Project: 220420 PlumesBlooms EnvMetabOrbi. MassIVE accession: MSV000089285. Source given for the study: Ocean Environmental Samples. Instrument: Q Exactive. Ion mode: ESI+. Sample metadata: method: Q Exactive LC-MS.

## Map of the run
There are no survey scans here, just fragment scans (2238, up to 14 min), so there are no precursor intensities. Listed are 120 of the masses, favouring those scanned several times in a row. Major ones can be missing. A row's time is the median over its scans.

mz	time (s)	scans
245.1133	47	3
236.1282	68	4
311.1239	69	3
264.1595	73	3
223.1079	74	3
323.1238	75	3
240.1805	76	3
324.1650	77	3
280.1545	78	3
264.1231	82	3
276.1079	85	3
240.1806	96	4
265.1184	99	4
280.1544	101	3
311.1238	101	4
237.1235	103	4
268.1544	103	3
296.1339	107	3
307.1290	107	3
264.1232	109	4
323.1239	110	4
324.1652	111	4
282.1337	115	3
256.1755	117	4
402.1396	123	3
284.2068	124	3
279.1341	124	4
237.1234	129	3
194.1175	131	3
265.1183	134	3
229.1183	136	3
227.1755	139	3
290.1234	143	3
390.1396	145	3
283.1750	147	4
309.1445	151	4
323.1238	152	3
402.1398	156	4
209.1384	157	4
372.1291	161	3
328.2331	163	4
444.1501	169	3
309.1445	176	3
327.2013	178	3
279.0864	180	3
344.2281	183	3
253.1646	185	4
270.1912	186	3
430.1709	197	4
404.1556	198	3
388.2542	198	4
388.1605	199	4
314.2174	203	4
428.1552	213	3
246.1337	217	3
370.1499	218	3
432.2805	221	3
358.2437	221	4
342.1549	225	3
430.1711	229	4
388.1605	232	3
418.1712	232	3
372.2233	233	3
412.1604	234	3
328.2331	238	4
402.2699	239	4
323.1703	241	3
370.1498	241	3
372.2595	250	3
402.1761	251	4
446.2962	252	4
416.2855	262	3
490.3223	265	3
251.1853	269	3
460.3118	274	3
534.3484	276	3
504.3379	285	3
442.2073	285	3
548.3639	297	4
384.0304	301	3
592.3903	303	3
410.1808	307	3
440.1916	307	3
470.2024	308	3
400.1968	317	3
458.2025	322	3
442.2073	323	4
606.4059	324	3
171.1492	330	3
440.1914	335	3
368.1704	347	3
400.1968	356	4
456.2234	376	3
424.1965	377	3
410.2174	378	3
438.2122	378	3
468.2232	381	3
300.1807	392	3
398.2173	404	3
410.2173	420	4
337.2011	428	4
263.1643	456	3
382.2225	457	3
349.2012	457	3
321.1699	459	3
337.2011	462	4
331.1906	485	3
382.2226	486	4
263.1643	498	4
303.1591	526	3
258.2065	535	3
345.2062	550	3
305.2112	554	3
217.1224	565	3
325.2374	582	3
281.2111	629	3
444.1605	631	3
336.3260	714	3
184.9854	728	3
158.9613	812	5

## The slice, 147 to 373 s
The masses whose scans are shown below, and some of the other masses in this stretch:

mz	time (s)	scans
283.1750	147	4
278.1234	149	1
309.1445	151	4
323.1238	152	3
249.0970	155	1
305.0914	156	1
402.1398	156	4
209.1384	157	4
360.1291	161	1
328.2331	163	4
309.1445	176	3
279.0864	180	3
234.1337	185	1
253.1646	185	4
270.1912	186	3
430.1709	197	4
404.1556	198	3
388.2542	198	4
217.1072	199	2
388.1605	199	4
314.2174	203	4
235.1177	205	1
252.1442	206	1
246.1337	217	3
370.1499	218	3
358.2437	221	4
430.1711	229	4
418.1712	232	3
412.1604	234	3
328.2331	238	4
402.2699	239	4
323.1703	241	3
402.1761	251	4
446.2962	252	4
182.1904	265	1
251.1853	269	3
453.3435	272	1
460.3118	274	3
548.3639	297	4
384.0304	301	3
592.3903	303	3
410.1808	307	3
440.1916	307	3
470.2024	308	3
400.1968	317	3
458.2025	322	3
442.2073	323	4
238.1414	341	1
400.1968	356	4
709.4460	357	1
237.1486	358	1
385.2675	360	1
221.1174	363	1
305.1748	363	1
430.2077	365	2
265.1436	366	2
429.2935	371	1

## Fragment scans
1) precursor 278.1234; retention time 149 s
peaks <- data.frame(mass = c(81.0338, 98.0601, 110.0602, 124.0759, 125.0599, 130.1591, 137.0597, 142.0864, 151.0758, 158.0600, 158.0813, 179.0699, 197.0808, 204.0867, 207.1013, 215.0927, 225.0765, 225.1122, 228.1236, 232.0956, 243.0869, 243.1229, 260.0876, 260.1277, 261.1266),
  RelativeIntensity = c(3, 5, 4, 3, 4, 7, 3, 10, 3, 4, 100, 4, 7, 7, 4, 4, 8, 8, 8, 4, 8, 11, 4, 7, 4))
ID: Ranked ion formulas (unconfirmed): C11H20NO7+ 0.86. Under C11H20NO7+: assigned ions: 243.0869 C11H15O6+, 225.0765 C11H13O5+, 204.0867 C8H14NO5+, 197.0808 C10H13O4+, 158.0813 C7H12NO3+, 158.0600 C10H8NO+, 142.0864 C7H12NO2+, 98.0601 C5H8NO+.

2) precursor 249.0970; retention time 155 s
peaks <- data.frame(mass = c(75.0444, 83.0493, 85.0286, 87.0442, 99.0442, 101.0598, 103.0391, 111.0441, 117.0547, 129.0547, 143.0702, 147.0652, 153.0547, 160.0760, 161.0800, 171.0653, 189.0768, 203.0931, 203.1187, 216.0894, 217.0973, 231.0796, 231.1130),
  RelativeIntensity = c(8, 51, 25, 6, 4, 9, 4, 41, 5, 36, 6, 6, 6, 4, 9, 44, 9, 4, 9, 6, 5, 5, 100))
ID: Ion C10H17O7+, likely [M+H]+ of C10H16O7; structure open.
Annotated peaks: 189.0768 C8H13O5+ (C2H4O2 lost); 171.0653 C8H11O4+ (C2H6O3 lost); 161.0800 C7H13O4+ (C3H4O3 lost); 153.0547 C8H9O3+; 147.0652 C6H11O4+; 143.0702 C7H11O3+; 129.0547 C6H9O3+; 117.0547 C5H9O3+; 111.0441 C6H7O2+; 103.0391 C4H7O3+; 101.0598 C5H9O2+; 99.0442 C5H7O2+; 87.0442 C4H7O2+; 85.0286 C4H5O2+; 83.0493 C5H7O+; 75.0444 C3H7O2+

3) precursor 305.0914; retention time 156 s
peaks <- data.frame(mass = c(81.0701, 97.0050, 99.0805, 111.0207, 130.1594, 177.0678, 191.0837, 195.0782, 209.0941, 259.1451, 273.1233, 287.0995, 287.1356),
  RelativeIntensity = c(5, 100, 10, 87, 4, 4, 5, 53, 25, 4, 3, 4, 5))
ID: Best ion formula, uncertain: C9H23O7P2+. Likely class: Organic phosphonic acids and derivatives.
Annotated peaks: 209.0941 C8H18O4P+ (CH5O3P lost); 195.0782 C7H16O4P+; 191.0837 C8H16O3P+; 111.0207 C2H8O3P+; 99.0805 C6H11O+; 97.0050 CH6O3P+; 81.0701 C6H9+

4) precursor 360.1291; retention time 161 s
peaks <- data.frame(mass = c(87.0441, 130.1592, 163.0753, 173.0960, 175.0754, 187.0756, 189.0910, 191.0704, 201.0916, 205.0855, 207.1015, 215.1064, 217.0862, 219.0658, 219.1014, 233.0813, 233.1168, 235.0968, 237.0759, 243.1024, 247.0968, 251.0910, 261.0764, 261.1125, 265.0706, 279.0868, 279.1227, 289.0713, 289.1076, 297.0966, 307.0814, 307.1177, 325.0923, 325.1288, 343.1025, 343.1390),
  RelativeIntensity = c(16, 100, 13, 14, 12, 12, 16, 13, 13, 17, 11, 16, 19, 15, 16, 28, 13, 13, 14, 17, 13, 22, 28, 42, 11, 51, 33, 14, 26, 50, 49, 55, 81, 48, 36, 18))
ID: Ion C15H22NO9+, likely [M+NH4]+ of C15H18O9; structure open.
Annotated peaks: 343.1025 C15H19O9+ (NH3 lost); 325.0923 C15H17O8+ (H2O + NH3 lost); 307.0814 C15H15O7+ (2 H2O + NH3 lost); 297.0966 C14H17O7+ (CH5NO2 lost); 289.0713 C15H13O6+; 279.0868 C14H15O6+; 265.0706 C13H13O6+; 261.0764 C14H13O5+; 251.0910 C13H15O5+; 247.0968 C14H15O4+; 237.0759 C12H13O5+; 235.0968 C13H15O4+; 233.1168 C14H17O3+; 233.0813 C13H13O4+; 219.1014 C13H15O3+; 219.0658 C12H11O4+; 217.0862 C13H13O3+; 215.1064 C14H15O2+; 207.1015 C12H15O3+; 205.0855 C12H13O3+; 201.0916 C13H13O2+; 191.0704 C11H11O3+; 189.0910 C12H13O2+; 187.0756 C12H11O2+; 175.0754 C11H11O2+; 173.0960 C12H13O+; 163.0753 C10H11O2+; 87.0441 C4H7O2+

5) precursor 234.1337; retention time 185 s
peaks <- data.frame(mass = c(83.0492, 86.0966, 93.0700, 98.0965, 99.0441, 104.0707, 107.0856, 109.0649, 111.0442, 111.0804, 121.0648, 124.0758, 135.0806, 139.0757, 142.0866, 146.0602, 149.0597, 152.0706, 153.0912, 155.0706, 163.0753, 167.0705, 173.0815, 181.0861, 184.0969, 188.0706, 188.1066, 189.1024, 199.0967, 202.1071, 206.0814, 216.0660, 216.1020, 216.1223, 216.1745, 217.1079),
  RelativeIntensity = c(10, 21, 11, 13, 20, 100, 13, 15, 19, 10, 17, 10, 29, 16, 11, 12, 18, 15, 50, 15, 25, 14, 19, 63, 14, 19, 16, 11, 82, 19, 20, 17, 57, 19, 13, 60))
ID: [M+H]+ of C10H19NO5; a weak lead is Methyl pantothenate, COC(=O)CCNC(=O)C(O)C(C)(C)CO or something close to it. Likely class: Carboxylic acids and derivatives. This scan alone may not settle the call.
Annotated peaks: 217.1079 C10H17O5+ (NH3 lost); 216.1223 C10H18NO4+ (H2O lost); 202.1071 C9H16NO4+ (CH4O lost); 199.0967 C10H15O4+ (H2O + NH3 lost); 184.0969 C9H14NO3+; 181.0861 C10H13O3+ (2 H2O + NH3 lost); 173.0815 C8H13O4+ (C2H7NO lost); 167.0705 C9H11O3+; 163.0753 C10H11O2+; 155.0706 C8H11O3+; 153.0912 C9H13O2+; 152.0706 C8H10NO2+; 149.0597 C9H9O2+; 146.0602 C9H8NO+; 142.0866 C7H12NO2+ (C3H8O3 lost); 139.0757 C8H11O2+; 135.0806 C9H11O+; 124.0758 C7H10NO+; 121.0648 C8H9O+; 111.0804 C7H11O+; 111.0442 C6H7O2+; 109.0649 C7H9O+; 107.0856 C8H11+; 104.0707 C4H10NO2+; 99.0441 C5H7O2+; 98.0965 C6H12N+; 93.0700 C7H9+; 86.0966 C5H12N+; 83.0492 C5H7O+
Chance of each structure for C10H19NO5 [M+H]+: Methyl pantothenate, COC(=O)CCNC(=O)C(O)C(C)(C)CO, p=0.39; something else, p=0.61

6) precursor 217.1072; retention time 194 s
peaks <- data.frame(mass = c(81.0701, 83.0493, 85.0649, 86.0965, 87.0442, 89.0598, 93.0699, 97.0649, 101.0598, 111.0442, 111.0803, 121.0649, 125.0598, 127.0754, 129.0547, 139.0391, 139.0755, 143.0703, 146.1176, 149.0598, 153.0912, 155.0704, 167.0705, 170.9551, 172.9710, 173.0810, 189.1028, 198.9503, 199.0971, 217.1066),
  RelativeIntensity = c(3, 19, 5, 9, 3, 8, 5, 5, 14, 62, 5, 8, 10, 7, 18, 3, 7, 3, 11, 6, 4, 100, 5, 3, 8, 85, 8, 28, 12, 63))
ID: Best ion formula, uncertain: C10H17O5+. Possibly formed in the source.
Annotated peaks: 217.1066 C10H17O5+ (precursor); 199.0971 C10H15O4+ (H2O lost); 173.0810 C8H13O4+ (C2H4O lost); 167.0705 C9H11O3+; 155.0704 C8H11O3+ (C2H6O2 lost); 149.0598 C9H9O2+; 139.0755 C8H11O2+ (C2H6O3 lost); 129.0547 C6H9O3+ (C4H8O2 lost); 127.0754 C7H11O2+ (C3H6O3 lost); 125.0598 C7H9O2+ (C3H8O3 lost); 121.0649 C8H9O+; 111.0803 C7H11O+; 111.0442 C6H7O2+; 101.0598 C5H9O2+; 97.0649 C6H9O+; 93.0699 C7H9+; 89.0598 C4H9O2+; 85.0649 C5H9O+; 83.0493 C5H7O+

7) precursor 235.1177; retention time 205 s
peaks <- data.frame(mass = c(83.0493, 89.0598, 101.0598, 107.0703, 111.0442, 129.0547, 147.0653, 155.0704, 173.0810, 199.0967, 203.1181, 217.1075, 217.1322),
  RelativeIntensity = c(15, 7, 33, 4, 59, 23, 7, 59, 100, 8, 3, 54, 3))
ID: [M+H]+ of C10H18O6; best candidate, uncertain: 6-[2-(2-hydroxyethoxy)ethoxy]-6-oxohexanoic acid, O=C(O)CCCCC(=O)OCCOCCO. Likely class: Hydroxy acids and derivatives.
Annotated peaks: 217.1075 C10H17O5+ (H2O lost); 199.0967 C10H15O4+ (2 H2O lost); 173.0810 C8H13O4+ (C2H6O2 lost); 155.0704 C8H11O3+; 147.0653 C6H11O4+ (C4H8O2 lost); 129.0547 C6H9O3+; 111.0442 C6H7O2+; 101.0598 C5H9O2+; 89.0598 C4H9O2+; 83.0493 C5H7O+
Chance of each structure for C10H18O6 [M+H]+: 6-[2-(2-hydroxyethoxy)ethoxy]-6-oxohexanoic acid, O=C(O)CCCCC(=O)OCCOCCO, p=0.53; bis(2-hydroxyethyl) hexanedioate, O=C(CCCCC(=O)OCCO)OCCO, p=0.18; something else, p=0.29

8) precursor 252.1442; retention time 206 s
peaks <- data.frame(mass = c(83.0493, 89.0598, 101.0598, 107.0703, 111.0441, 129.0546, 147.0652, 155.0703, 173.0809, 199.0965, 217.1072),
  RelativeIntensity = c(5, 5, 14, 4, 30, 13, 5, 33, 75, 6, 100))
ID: Comes out with scan 7, and the two masses fit one molecule, C10H18O6, as [M+H]+ there and [M+NH4]+ here. [M+NH4]+ of C10H18O6; best candidate, uncertain: 6-[2-(2-hydroxyethoxy)ethoxy]-6-oxohexanoic acid, O=C(O)CCCCC(=O)OCCOCCO.
Annotated peaks: 217.1072 C10H17O5+ (H2O + NH3 lost); 199.0965 C10H15O4+ (2 H2O + NH3 lost); 173.0809 C8H13O4+; 155.0703 C8H11O3+; 147.0652 C6H11O4+; 129.0546 C6H9O3+; 111.0441 C6H7O2+; 107.0703 C4H11O3+; 101.0598 C5H9O2+; 89.0598 C4H9O2+; 83.0493 C5H7O+
Chance of each structure for C10H18O6 [M+NH4]+: 6-[2-(2-hydroxyethoxy)ethoxy]-6-oxohexanoic acid, O=C(O)CCCCC(=O)OCCOCCO, p=0.64; bis(2-hydroxyethyl) hexanedioate, O=C(CCCCC(=O)OCCO)OCCO, p=0.15; something else, p=0.21

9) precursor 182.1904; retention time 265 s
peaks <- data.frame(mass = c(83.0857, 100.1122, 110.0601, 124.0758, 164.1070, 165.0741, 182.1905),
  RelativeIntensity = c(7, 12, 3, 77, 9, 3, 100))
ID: Composition C12H24N+; not identified further.

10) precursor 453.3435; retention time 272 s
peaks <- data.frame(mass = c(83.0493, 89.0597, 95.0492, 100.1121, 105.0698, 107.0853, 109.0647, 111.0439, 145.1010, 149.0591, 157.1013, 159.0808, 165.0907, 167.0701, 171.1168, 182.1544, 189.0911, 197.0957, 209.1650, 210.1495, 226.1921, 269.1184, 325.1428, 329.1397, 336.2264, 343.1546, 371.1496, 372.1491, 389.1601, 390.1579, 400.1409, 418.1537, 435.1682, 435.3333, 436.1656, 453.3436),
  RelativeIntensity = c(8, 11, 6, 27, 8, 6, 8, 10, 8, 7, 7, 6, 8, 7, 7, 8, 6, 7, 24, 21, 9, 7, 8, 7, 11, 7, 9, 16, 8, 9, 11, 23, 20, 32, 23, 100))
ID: Best ion formula, uncertain: C24H45N4O4+.
Annotated peaks: 453.3436 C24H45N4O4+ (precursor); 435.3333 C24H43N4O3+ (H2O lost); 226.1921 C12H24N3O+; 210.1495 C12H20NO2+; 209.1650 C12H21N2O+; 197.0957 C14H13O+; 189.0911 C12H13O2+; 182.1544 C11H20NO+; 171.1168 C13H15+; 167.0701 C9H11O3+; 165.0907 C10H13O2+; 159.0808 C11H11O+; 157.1013 C12H13+; 149.0591 C9H9O2+; 145.1010 C11H13+; 111.0439 C6H7O2+; 109.0647 C7H9O+; 107.0853 C8H11+; 105.0698 C8H9+; 100.1121 C6H14N+; 95.0492 C6H7O+; 83.0493 C5H7O+

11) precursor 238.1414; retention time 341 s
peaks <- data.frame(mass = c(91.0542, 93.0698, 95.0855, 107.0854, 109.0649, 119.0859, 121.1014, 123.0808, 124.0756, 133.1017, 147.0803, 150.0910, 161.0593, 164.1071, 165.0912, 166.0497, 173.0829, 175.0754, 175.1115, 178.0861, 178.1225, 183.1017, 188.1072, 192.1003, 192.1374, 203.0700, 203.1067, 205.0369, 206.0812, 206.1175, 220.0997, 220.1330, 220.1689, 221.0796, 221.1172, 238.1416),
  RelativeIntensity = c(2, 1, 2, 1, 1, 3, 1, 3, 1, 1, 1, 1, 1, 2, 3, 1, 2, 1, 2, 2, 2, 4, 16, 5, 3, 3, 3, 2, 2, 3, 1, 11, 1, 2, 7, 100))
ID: Composition C11H21NNaO3+; not identified further. This ion alone may not settle the call.

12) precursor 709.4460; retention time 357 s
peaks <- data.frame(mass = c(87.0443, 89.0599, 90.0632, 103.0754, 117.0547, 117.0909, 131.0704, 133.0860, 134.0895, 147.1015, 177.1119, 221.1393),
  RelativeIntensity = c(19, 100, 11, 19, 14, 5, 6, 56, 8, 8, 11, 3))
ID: By mass alone: 147.1015 C7H15O3+, 133.0860 C6H13O3+, 131.0704 C6H11O3+, 117.0547 C5H9O3+, 103.0754 C5H11O2+, 89.0599 C4H9O2+, 87.0443 C4H7O2+. Commonly read as 133.0860 (polyethylene glycol unit), 89.0599 (polyethylene glycol unit), though other structures fit.

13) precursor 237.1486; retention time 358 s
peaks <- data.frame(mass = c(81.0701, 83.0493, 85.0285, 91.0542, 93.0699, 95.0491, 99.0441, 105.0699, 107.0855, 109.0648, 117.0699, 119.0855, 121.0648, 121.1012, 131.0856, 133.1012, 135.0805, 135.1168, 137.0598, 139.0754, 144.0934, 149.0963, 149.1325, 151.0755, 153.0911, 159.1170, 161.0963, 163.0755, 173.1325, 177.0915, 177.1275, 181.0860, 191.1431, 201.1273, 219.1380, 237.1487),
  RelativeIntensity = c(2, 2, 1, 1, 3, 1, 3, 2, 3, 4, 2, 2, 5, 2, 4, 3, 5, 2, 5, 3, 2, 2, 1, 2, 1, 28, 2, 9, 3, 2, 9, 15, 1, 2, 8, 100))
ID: Ion C14H21O3+, likely [M+H]+ of C14H20O3; structure open.
Annotated peaks: 237.1487 C14H21O3+ (precursor); 219.1380 C14H19O2+ (H2O lost); 201.1273 C14H17O+ (2 H2O lost); 191.1431 C13H19O+ (CH2O2 lost); 181.0860 C10H13O3+ (C4H8 lost); 177.1275 C12H17O+ (C2H4O2 lost); 177.0915 C11H13O2+ (C3H8O lost); 173.1325 C13H17+ (CH2O2 + H2O lost); 163.0755 C10H11O2+ (C4H10O lost); 161.0963 C11H13O+ (C3H8O2 lost); 159.1170 C12H15+ (C2H6O3 lost); 153.0911 C9H13O2+ (C5H8O lost); 151.0755 C9H11O2+ (C5H10O lost); 149.1325 C11H17+ (C3H4O3 lost); 149.0963 C10H13O+ (C4H8O2 lost); 139.0754 C8H11O2+ (C6H10O lost); 137.0598 C8H9O2+; 135.1168 C10H15+; 135.0805 C9H11O+; 133.1012 C10H13+; 131.0856 C10H11+; 121.1012 C9H13+; 121.0648 C8H9O+; 119.0855 C9H11+; 117.0699 C9H9+; 109.0648 C7H9O+; 107.0855 C8H11+; 105.0699 C8H9+; 99.0441 C5H7O2+; 95.0491 C6H7O+; 93.0699 C7H9+; 91.0542 C7H7+; 85.0285 C4H5O2+; 83.0493 C5H7O+; 81.0701 C6H9+

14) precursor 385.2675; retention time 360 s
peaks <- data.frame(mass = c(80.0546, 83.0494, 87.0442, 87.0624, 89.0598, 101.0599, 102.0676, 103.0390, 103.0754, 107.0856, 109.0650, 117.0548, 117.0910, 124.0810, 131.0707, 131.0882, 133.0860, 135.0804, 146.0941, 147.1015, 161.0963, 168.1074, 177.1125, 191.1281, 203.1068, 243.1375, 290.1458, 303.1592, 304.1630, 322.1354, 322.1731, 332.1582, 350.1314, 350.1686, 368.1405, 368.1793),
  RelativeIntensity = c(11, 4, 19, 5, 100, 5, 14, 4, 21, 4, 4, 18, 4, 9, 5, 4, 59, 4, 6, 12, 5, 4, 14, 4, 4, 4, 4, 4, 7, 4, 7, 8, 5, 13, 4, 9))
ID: By mass alone: 147.1015 C7H15O3+, 133.0860 C6H13O3+, 117.0548 C5H9O3+, 103.0754 C5H11O2+, 89.0598 C4H9O2+, 87.0442 C4H7O2+. Commonly read as 133.0860 (polyethylene glycol unit), 89.0598 (polyethylene glycol unit), though other structures fit.

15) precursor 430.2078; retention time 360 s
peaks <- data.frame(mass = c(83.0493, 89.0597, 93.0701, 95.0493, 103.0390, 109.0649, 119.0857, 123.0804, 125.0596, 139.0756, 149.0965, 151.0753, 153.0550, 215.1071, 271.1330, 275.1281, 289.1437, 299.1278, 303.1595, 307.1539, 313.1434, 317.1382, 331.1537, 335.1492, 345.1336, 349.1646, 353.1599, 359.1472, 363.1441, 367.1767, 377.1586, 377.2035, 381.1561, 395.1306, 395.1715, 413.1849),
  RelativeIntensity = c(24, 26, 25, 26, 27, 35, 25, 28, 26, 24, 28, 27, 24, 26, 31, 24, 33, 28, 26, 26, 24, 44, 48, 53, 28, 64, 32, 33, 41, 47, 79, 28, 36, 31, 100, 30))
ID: Ion C20H32NO9+, likely [M+NH4]+ of C20H28O9; structure open.
Annotated peaks: 395.1715 C20H27O8+ (H2O + NH3 lost); 363.1441 C19H23O7+; 353.1599 C18H25O7+ (C2H7NO2 lost); 349.1646 C19H25O6+; 345.1336 C19H21O6+; 335.1492 C18H23O6+; 331.1537 C19H23O5+; 317.1382 C18H21O5+; 313.1434 C19H21O4+; 307.1539 C17H23O5+; 303.1595 C18H23O4+; 299.1278 C18H19O4+; 289.1437 C17H21O4+; 271.1330 C17H19O3+; 215.1071 C14H15O2+; 153.0550 C8H9O3+; 151.0753 C9H11O2+; 149.0965 C10H13O+; 139.0756 C8H11O2+; 125.0596 C7H9O2+; 123.0804 C8H11O+; 119.0857 C9H11+; 109.0649 C7H9O+; 103.0390 C4H7O3+; 95.0493 C6H7O+; 93.0701 C7H9+; 89.0597 C4H9O2+; 83.0493 C5H7O+

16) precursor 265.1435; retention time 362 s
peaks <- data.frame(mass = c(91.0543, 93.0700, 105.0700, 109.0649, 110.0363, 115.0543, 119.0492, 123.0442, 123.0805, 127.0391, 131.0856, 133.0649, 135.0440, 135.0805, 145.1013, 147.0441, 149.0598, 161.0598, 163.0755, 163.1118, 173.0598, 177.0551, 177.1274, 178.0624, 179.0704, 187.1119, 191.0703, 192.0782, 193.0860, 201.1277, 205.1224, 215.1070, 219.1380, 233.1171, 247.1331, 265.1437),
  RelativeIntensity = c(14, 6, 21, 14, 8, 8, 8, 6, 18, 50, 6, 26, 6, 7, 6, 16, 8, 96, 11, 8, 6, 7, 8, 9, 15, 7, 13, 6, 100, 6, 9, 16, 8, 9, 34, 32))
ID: Composition C15H21O4+; not identified further.
Annotated peaks: 265.1437 C15H21O4+ (precursor); 247.1331 C15H19O3+ (H2O lost); 233.1171 C14H17O3+ (CH4O lost); 219.1380 C14H19O2+ (CH2O2 lost); 215.1070 C14H15O2+; 205.1224 C13H17O2+ (C2H4O2 lost); 201.1277 C14H17O+ (CH2O2 + H2O lost); 193.0860 C11H13O3+ (C4H8O lost); 191.0703 C11H11O3+ (C4H10O lost); 187.1119 C13H15O+ (C2H6O3 lost); 179.0704 C10H11O3+ (C5H10O lost); 177.1274 C12H17O+ (C3H4O3 lost); 177.0551 C10H9O3+ (C5H12O lost); 163.1118 C11H15O+; 163.0755 C10H11O2+; 161.0598 C10H9O2+; 149.0598 C9H9O2+; 147.0441 C9H7O2+; 145.1013 C11H13+; 135.0805 C9H11O+; 135.0440 C8H7O2+; 133.0649 C9H9O+; 131.0856 C10H11+; 127.0391 C6H7O3+; 123.0805 C8H11O+; 123.0442 C7H7O2+; 119.0492 C8H7O+; 115.0543 C9H7+; 109.0649 C7H9O+; 105.0700 C8H9+; 93.0700 C7H9+; 91.0543 C7H7+

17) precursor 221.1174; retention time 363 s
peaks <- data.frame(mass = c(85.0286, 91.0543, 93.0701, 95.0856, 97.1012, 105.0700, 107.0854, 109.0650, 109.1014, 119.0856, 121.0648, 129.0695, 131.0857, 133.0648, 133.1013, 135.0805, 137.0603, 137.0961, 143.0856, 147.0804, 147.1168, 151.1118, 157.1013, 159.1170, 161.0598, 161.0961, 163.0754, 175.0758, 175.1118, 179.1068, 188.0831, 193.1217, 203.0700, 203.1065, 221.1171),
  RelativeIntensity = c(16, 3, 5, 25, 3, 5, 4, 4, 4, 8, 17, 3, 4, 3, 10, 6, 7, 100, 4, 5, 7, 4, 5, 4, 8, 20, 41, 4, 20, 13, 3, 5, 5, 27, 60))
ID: Composition C13H17O3+; not identified further.
Annotated peaks: 221.1171 C13H17O3+ (precursor); 203.1065 C13H15O2+ (H2O lost); 193.1217 C12H17O2+ (CO lost); 179.1068 C11H15O2+ (C2H2O lost); 175.1118 C12H15O+ (CH2O2 lost); 175.0758 C11H11O2+ (C2H6O lost); 163.0754 C10H11O2+ (C3H6O lost); 161.0961 C11H13O+ (C2H4O2 lost); 161.0598 C10H9O2+ (C3H8O lost); 159.1170 C12H15+ (CH2O3 lost); 157.1013 C12H13+ (CH2O2 + H2O lost); 147.1168 C11H15+ (C2H2O3 lost); 147.0804 C10H11O+ (C3H6O2 lost); 137.0961 C9H13O+ (C4H4O2 lost); 137.0603 C8H9O2+ (C5H8O lost); 135.0805 C9H11O+ (C4H6O2 lost); 133.1013 C10H13+ (C3H4O3 lost); 121.0648 C8H9O+; 119.0856 C9H11+; 109.1014 C8H13+; 107.0854 C8H11+; 105.0700 C8H9+; 95.0856 C7H11+; 93.0701 C7H9+; 85.0286 C4H5O2+

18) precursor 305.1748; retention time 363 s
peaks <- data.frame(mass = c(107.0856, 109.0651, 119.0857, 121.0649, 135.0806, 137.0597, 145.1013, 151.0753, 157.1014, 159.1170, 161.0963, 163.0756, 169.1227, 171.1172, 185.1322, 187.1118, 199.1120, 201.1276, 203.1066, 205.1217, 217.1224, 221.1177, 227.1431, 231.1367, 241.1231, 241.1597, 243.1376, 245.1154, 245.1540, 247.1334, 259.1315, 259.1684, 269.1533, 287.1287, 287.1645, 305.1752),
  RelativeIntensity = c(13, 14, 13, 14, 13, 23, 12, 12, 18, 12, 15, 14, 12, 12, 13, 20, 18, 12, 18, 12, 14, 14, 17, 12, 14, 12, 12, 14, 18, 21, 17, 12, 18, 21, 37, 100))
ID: Composition C18H25O4+; not identified further.
Annotated peaks: 305.1752 C18H25O4+ (precursor); 287.1645 C18H23O3+ (H2O lost); 269.1533 C18H21O2+ (2 H2O lost); 247.1334 C15H19O3+ (C3H6O lost); 245.1540 C16H21O2+ (C2H4O2 lost); 243.1376 C16H19O2+ (C2H6O2 lost); 241.1597 C17H21O+ (CH2O2 + H2O lost); 241.1231 C16H17O2+; 227.1431 C16H19O+ (C2H6O3 lost); 221.1177 C13H17O3+ (C5H8O lost); 217.1224 C14H17O2+ (C4H8O2 lost); 205.1217 C13H17O2+; 203.1066 C13H15O2+; 201.1276 C14H17O+; 199.1120 C14H15O+; 187.1118 C13H15O+; 185.1322 C14H17+; 171.1172 C13H15+; 169.1227 C10H17O2+; 163.0756 C10H11O2+; 161.0963 C11H13O+; 159.1170 C12H15+; 157.1014 C12H13+; 151.0753 C9H11O2+; 145.1013 C11H13+; 137.0597 C8H9O2+; 135.0806 C9H11O+; 121.0649 C8H9O+; 119.0857 C9H11+; 109.0651 C7H9O+; 107.0856 C8H11+

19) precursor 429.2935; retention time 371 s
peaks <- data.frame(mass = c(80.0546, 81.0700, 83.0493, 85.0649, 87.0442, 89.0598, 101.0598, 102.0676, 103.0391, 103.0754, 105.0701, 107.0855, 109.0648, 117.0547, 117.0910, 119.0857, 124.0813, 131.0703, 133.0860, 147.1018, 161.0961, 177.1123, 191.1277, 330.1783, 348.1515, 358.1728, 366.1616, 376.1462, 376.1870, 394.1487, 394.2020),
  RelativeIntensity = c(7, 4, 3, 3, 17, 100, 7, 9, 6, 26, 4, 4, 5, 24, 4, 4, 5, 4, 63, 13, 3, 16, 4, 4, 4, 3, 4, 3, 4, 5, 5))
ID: By mass alone: 147.1018 C7H15O3+, 133.0860 C6H13O3+, 117.0547 C5H9O3+, 103.0754 C5H11O2+, 103.0391 C4H7O3+, 101.0598 C5H9O2+, 89.0598 C4H9O2+, 87.0442 C4H7O2+. Commonly read as 133.0860 (polyethylene glycol unit), 89.0598 (polyethylene glycol unit), though other structures fit.

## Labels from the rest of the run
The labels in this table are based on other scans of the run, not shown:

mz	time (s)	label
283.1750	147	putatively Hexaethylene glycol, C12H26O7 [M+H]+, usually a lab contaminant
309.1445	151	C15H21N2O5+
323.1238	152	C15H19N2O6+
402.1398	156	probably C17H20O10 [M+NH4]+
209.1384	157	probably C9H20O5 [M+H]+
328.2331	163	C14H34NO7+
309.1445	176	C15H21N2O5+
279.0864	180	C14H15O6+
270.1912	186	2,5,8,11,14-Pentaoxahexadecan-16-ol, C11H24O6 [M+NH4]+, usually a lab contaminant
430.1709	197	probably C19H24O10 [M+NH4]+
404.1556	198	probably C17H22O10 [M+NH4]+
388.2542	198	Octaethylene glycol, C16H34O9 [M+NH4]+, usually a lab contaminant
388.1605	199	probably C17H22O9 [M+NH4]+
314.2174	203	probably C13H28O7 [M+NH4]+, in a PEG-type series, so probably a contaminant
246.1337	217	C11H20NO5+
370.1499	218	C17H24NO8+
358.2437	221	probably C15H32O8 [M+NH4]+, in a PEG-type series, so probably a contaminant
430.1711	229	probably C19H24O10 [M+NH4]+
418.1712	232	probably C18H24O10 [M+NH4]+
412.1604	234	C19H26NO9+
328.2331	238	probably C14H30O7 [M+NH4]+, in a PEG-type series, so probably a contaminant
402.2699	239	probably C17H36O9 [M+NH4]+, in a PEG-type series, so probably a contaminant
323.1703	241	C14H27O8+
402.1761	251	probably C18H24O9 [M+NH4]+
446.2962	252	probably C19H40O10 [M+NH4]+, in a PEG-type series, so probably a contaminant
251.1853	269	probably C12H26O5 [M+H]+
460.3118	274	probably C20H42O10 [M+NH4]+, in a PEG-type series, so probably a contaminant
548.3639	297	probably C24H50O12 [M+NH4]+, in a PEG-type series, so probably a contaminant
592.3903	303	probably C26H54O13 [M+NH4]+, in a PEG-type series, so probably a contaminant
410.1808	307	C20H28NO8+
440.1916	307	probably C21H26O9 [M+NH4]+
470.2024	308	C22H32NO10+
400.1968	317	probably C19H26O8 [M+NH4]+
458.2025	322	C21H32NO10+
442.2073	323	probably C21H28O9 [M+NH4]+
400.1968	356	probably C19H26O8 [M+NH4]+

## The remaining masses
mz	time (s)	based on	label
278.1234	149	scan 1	unlabelled
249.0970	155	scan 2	probably C10H16O7 [M+H]+
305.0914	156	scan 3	tentatively C9H23O7P2+
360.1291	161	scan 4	probably C15H18O9 [M+NH4]+
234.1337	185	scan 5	tentatively Methyl pantothenate or an isomer, C10H19NO5 [M+H]+
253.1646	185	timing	probably [M+H]+ of the molecule that gives 270.1912 (2,5,8,11,14-Pentaoxahexadecan-16-ol), usually a lab contaminant
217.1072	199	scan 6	tentatively C10H17O5+
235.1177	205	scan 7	tentatively 6-[2-(2-hydroxyethoxy)ethoxy]-6-oxohexanoic acid, C10H18O6 [M+H]+, usually a lab contaminant
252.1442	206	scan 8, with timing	probably [M+NH4]+ of the molecule that gives 235.1177 (C10H18O6), usually a lab contaminant
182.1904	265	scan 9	probably C12H24N+
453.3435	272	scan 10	tentatively C24H45N4O4+
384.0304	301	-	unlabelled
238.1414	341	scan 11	probably C11H21NNaO3+
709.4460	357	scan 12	unlabelled
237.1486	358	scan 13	probably C14H20O3 [M+H]+
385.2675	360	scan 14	unlabelled
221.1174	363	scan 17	C13H17O3+
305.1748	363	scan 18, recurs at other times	C18H25O4+ (perhaps background, or a peak's tail)
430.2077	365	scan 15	probably C20H28O9 [M+NH4]+
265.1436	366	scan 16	C15H21O4+
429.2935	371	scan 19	unlabelled

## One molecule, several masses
- At 186 s, 2 masses probably come from one molecule, 2,5,8,11,14-Pentaoxahexadecan-16-ol (C11H24O6), usually a lab contaminant: 270.1912 [M+NH4]+ and 253.1646 [M+H]+.
- At 205 s, 2 masses probably come from one molecule, tentatively 6-[2-(2-hydroxyethoxy)ethoxy]-6-oxohexanoic acid (C10H18O6), usually a lab contaminant: 235.1177 [M+H]+ and 252.1442 [M+NH4]+.